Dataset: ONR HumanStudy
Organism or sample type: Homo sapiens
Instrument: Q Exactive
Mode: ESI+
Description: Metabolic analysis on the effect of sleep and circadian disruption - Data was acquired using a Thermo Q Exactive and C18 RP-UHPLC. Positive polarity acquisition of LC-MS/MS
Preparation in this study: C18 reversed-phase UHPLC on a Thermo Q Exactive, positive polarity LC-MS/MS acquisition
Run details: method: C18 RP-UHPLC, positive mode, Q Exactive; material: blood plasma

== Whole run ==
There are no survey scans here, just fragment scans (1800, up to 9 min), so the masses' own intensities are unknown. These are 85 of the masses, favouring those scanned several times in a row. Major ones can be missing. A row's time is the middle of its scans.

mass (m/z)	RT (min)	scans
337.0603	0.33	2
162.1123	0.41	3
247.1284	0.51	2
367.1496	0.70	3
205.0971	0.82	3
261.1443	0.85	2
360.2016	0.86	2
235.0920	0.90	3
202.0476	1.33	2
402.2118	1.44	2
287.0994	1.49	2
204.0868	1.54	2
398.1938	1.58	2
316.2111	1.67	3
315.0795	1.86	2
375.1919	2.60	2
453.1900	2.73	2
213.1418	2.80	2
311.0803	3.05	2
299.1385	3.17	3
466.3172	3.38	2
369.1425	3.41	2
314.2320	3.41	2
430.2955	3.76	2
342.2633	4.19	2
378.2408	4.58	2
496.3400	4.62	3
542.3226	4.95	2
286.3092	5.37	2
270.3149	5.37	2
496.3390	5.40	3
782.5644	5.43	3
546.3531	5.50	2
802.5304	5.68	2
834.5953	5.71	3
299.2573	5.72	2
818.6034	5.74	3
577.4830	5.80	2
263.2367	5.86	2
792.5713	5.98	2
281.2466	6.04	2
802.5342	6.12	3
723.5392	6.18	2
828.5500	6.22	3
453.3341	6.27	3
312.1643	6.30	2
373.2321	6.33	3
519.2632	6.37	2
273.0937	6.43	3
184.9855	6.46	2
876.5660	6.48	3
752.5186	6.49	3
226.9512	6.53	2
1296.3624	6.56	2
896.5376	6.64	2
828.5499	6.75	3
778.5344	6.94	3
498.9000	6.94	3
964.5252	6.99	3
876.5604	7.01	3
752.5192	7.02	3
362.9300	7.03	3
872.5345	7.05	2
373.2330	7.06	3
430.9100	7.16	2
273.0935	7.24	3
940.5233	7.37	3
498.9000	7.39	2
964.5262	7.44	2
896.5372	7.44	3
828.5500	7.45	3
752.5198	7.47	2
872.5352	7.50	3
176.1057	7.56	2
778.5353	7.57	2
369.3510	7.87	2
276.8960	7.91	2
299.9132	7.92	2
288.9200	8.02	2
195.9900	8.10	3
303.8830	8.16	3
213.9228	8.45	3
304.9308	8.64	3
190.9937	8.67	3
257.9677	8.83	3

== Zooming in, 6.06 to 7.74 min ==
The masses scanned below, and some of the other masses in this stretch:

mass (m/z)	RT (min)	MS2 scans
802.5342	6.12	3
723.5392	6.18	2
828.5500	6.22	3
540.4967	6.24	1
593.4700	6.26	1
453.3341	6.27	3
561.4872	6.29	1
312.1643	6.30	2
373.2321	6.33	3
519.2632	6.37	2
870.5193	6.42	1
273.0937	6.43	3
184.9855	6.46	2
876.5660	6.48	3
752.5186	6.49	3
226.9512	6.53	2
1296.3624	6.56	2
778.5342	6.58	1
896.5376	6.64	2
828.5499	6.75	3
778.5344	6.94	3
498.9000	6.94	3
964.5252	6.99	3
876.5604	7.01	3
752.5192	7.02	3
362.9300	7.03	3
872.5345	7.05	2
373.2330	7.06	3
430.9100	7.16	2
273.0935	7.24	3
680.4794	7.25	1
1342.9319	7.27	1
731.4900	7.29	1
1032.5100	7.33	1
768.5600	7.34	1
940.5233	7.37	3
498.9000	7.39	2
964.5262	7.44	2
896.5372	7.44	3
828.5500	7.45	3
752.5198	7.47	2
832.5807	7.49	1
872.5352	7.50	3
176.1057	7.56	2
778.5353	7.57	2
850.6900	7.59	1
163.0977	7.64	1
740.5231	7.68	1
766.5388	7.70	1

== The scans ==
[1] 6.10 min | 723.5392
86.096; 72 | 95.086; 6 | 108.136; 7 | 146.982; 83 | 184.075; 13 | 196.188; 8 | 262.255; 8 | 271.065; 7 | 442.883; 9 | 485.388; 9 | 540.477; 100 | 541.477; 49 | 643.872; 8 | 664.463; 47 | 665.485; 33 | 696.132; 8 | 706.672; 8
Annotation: C39H77N2NaO6P+; most likely C39H77N2O6P as [M+Na]+. No structure assigned. Class: Sphingolipids.
Peaks: m/z 665.485 C37H71NaO6P+ (C2H6N2 lost); m/z 664.463 C36H68NNaO6P+ (C3H9N lost); m/z 184.075 C12H10NO+; m/z 146.982 C2H5NaO4P+; m/z 95.086 C7H11+; m/z 86.096 C5H12N+

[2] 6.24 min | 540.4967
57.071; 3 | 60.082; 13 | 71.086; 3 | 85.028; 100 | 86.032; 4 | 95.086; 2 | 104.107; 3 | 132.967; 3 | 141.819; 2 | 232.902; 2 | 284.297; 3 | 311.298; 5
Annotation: Ion formula C33H66NO4+; adduct and structure open. Class: Fatty Acyls.
Peaks: m/z 85.028 C4H5O2+; m/z 60.082 C3H10N+

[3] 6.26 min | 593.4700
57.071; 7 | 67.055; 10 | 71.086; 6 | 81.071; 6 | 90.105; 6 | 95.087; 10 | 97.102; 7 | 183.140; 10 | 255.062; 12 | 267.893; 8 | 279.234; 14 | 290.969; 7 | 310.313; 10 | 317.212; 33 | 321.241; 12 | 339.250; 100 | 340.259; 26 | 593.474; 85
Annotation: Small ions: 97.102 C7H13+, 95.087 C7H11+, 81.071 C6H9+, 71.086 C5H11+, 67.055 C5H7+, 57.071 C4H9+.

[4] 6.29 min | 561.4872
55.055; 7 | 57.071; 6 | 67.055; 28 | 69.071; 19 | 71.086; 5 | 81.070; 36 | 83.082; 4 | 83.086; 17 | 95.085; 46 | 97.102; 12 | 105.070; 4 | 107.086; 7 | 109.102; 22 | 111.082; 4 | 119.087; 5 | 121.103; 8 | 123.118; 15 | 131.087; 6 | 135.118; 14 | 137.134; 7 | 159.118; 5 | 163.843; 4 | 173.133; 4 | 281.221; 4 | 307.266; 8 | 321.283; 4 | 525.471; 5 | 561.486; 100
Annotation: Ion formula C36H65O4+; adduct and structure open.
Candidates for C36H66O5 [M+H-H2O]+, with the chance of each: CCCCCCC(O)CC=CCCCCCCCC(=O)OC(=O)CCCCCCCC=CCC(O)CCCCCC (0.04); CCCCCC=CCC(CCCCCCCCC(=O)O)OC(CC=CCCCCC)CCCCCCCCC(=O)O (0.04); CCCCCCC(CC=CCCCCCCCC(=O)O)OC(CC=CCCCCCCCC(=O)O)CCCCCC (0.04); CCCCCCC(O)CC=CCCCCCCCC(=O)OC(CC=CCCCCCCCC(=O)O)CCCCCC (0.03); other (0.85)
Peaks: m/z 561.486 C36H65O4+ (precursor); m/z 173.133 C13H17+; m/z 119.087 C9H11+; m/z 107.086 C8H11+; m/z 105.070 C8H9+; m/z 97.102 C7H13+; m/z 95.085 C7H11+; m/z 83.086 C6H11+; m/z 81.070 C6H9+; m/z 71.086 C5H11+; m/z 69.071 C5H9+; m/z 67.055 C5H7+; m/z 57.071 C4H9+; m/z 55.055 C4H7+

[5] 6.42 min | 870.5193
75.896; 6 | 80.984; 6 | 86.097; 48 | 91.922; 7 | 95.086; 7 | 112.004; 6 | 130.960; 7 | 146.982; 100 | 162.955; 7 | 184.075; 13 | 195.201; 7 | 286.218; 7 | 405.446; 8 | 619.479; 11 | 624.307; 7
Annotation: Small ions: 95.086 C7H11+, 86.097 C5H12N+.

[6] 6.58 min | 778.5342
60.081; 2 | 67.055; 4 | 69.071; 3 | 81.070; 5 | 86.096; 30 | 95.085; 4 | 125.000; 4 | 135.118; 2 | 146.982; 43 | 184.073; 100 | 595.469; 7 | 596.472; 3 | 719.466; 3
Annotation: Ion formula C42H78NNaO8P+; adduct and structure open. Class: Glycerophospholipids.
Peaks: m/z 146.982 C2H5NaO4P+; m/z 95.085 C7H11+; m/z 86.096 C5H12N+; m/z 81.070 C6H9+

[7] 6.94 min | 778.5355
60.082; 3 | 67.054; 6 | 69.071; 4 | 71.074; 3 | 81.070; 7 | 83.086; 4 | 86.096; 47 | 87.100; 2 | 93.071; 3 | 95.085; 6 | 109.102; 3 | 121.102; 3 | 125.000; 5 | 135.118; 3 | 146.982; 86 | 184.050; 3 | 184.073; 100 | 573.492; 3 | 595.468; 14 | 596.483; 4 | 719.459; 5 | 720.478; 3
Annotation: Ion formula C42H78NNaO8P+; adduct and structure open. Class: Glycerophospholipids.
Peaks: m/z 719.459 C39H69NaO8P+ (C3H9N lost); m/z 146.982 C2H5NaO4P+; m/z 95.085 C7H11+; m/z 86.096 C5H12N+; m/z 81.070 C6H9+; m/z 67.054 C5H7+

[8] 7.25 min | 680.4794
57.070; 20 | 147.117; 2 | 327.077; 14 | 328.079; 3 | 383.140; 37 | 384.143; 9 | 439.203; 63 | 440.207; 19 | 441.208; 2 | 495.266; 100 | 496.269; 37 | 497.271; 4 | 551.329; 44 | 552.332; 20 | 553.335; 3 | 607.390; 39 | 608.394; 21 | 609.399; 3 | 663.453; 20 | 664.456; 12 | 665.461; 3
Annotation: [M+NH4]+ of C42H63O4P, probably Tris(2,4-di-tert-butylphenyl)phosphate, CC(C)(C)c1ccc(OP(=O)(Oc2ccc(C(C)(C)C)cc2C(C)(C)C)Oc2ccc(C(C)(C)C)cc2C(C)(C)C)c(C(C)(C)C)c1.
Candidates for C42H63O4P [M+NH4]+, with the chance of each: Tris(2,4-di-tert-butylphenyl)phosphate, CC(C)(C)c1ccc(OP(=O)(Oc2ccc(C(C)(C)C)cc2C(C)(C)C)Oc2ccc(C(C)(C)C)cc2C(C)(C)C)c(C(C)(C)C)c1 (0.86); other (0.14)
Peaks: m/z 663.453 C42H64O4P+ (NH3 lost); m/z 607.390 C38H56O4P+ (C4H11N lost); m/z 551.329 C34H48O4P+; m/z 495.266 C30H40O4P+; m/z 439.203 C26H32O4P+; m/z 383.140 C22H24O4P+; m/z 327.077 C18H16O4P+; m/z 57.070 C4H9+

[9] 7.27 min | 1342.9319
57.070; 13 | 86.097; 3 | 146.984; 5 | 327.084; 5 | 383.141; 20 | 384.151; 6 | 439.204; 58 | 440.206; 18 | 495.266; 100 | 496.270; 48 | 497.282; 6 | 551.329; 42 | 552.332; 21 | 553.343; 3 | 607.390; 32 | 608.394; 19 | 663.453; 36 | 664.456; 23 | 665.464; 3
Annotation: Appears at about the same time as scan 8, and the two masses fit one molecule, C42H63O4P, as [M+NH4]+ there and [2M+NH4]+ here. So this ion is probably C84H130NO8P2+.

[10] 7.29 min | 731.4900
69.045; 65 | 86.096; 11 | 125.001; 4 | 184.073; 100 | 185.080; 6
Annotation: Small ions: 86.096 C5H12N+, 69.045 C3H5N2+.

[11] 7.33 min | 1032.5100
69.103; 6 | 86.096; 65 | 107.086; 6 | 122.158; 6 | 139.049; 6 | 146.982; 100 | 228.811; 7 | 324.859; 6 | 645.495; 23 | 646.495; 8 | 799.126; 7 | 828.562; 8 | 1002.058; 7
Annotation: Small ions: 107.086 C8H11+, 86.096 C5H12N+.

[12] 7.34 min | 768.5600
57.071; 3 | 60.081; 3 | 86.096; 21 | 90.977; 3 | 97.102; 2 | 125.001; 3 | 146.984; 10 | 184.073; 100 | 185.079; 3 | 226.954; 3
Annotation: Best ion formula, uncertain: C43H79NO8P+.
Peaks: m/z 184.073 C5H15NO4P+; m/z 146.984 C4H4O4P+; m/z 86.096 C5H12N+

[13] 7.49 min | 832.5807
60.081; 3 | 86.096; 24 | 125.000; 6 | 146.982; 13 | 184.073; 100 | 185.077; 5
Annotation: [M+H]+ of PC 40:7, C48H82NO8P.
Peaks: m/z 184.073 C5H15NO4P+; m/z 125.000 C2H6O4P+; m/z 86.096 C5H12N+

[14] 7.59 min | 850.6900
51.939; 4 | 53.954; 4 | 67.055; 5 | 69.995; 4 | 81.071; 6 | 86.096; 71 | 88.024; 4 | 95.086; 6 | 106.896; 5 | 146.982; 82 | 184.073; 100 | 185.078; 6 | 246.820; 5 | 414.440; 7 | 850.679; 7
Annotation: Small ions: 95.086 C7H11+, 86.096 C5H12N+, 81.071 C6H9+, 67.055 C5H7+.

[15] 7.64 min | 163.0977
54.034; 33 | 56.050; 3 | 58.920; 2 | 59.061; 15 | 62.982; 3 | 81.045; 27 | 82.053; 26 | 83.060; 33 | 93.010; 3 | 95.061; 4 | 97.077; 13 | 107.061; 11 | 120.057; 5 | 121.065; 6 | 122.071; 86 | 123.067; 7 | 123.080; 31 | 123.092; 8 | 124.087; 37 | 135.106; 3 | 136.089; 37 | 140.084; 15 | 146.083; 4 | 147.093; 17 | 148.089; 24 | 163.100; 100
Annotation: Small ions: 121.065 C8H9O+, 97.077 C5H9N2+, 83.060 C4H7N2+, 81.045 C4H5N2+, 59.061 C2H7N2+, 54.034 C3H4N+.

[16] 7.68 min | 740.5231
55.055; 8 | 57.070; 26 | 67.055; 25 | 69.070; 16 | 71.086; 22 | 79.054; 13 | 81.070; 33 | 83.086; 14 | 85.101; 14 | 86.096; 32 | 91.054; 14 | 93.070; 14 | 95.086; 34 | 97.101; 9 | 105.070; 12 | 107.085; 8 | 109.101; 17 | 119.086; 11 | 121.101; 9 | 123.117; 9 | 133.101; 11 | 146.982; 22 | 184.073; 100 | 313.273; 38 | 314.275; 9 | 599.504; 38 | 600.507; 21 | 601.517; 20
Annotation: Ion formula C41H75NO8P+; adduct and structure open. Class: Glycerophospholipids.
Peaks: m/z 601.517 C39H69O4+; m/z 599.504 C39H67O4+; m/z 313.273 C19H37O3+; m/z 184.073 C5H15NO4P+; m/z 133.101 C10H13+; m/z 123.117 C9H15+; m/z 121.101 C9H13+; m/z 119.086 C9H11+; m/z 109.101 C8H13+; m/z 107.085 C8H11+; m/z 105.070 C8H9+; m/z 97.101 C7H13+; m/z 95.086 C7H11+; m/z 93.070 C7H9+; m/z 91.054 C7H7+; m/z 86.096 C5H12N+; m/z 85.101 C6H13+; m/z 83.086 C6H11+; m/z 81.070 C6H9+; m/z 79.054 C6H7+; m/z 71.086 C5H11+; m/z 69.070 C5H9+; m/z 67.055 C5H7+; m/z 57.070 C4H9+; m/z 55.055 C4H7+

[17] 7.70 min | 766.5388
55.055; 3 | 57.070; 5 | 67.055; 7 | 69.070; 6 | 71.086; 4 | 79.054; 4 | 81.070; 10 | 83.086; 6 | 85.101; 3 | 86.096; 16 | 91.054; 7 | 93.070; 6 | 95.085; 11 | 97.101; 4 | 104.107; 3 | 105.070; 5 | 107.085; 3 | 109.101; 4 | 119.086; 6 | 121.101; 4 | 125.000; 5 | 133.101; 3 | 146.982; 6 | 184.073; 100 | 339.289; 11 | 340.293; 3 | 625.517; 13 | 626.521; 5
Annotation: Ion formula C43H77NO8P+; adduct and structure open. Class: Glycerophospholipids.
Peaks: m/z 339.289 C21H39O3+; m/z 184.073 C5H15NO4P+; m/z 125.000 C2H6O4P+; m/z 119.086 C9H11+; m/z 109.101 C8H13+; m/z 105.070 C8H9+; m/z 95.085 C7H11+; m/z 93.070 C7H9+; m/z 91.054 C7H7+; m/z 86.096 C5H12N+; m/z 83.086 C6H11+; m/z 81.070 C6H9+; m/z 79.054 C6H7+; m/z 69.070 C5H9+; m/z 67.055 C5H7+; m/z 57.070 C4H9+

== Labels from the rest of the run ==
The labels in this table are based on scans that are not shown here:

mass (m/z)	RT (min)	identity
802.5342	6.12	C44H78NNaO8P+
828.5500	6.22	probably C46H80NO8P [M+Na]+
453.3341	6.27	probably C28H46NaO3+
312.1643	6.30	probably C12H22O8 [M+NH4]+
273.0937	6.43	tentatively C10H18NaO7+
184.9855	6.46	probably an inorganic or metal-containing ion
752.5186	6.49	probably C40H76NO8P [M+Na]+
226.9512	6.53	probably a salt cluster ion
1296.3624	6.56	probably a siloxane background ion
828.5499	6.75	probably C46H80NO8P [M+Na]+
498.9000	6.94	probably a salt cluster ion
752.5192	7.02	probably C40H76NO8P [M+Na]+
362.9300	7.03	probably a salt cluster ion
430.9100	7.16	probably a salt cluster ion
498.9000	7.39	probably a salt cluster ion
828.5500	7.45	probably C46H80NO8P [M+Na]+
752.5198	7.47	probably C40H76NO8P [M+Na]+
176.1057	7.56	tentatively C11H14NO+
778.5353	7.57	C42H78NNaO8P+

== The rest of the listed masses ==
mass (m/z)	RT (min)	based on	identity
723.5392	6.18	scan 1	probably C39H77N2O6P [M+Na]+
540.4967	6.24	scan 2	C33H66NO4+
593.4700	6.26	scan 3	not assigned
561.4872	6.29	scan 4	C36H65O4+
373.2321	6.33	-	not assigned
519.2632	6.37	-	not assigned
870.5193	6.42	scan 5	not assigned
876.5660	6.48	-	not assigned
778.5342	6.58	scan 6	C42H78NNaO8P+
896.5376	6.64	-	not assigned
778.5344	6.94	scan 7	C42H78NNaO8P+
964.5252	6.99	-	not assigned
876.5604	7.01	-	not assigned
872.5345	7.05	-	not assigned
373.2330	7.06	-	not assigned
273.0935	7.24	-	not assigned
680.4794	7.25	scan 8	likely Tris(2,4-di-tert-butylphenyl)phosphate, C42H63O4P [M+NH4]+, usually a lab contaminant
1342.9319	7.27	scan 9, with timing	probably [2M+NH4]+ of the molecule that gives 680.4794 (likely Tris(2,4-di-tert-butylphenyl)phosphate), usually a lab contaminant
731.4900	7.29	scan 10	not assigned
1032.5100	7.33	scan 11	not assigned
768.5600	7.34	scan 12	tentatively C43H79NO8P+
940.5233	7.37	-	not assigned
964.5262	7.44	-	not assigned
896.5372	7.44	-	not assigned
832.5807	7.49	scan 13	PC 40:7, C48H82NO8P [M+H]+
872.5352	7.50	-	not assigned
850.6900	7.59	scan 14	not assigned
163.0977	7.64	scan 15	not assigned
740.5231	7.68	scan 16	C41H75NO8P+
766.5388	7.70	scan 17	C43H77NO8P+

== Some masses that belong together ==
- At 7.25 min, 2 masses probably come from one molecule, likely Tris(2,4-di-tert-butylphenyl)phosphate (C42H63O4P), usually a lab contaminant: 680.4794 [M+NH4]+ and 1342.9319 [2M+NH4]+.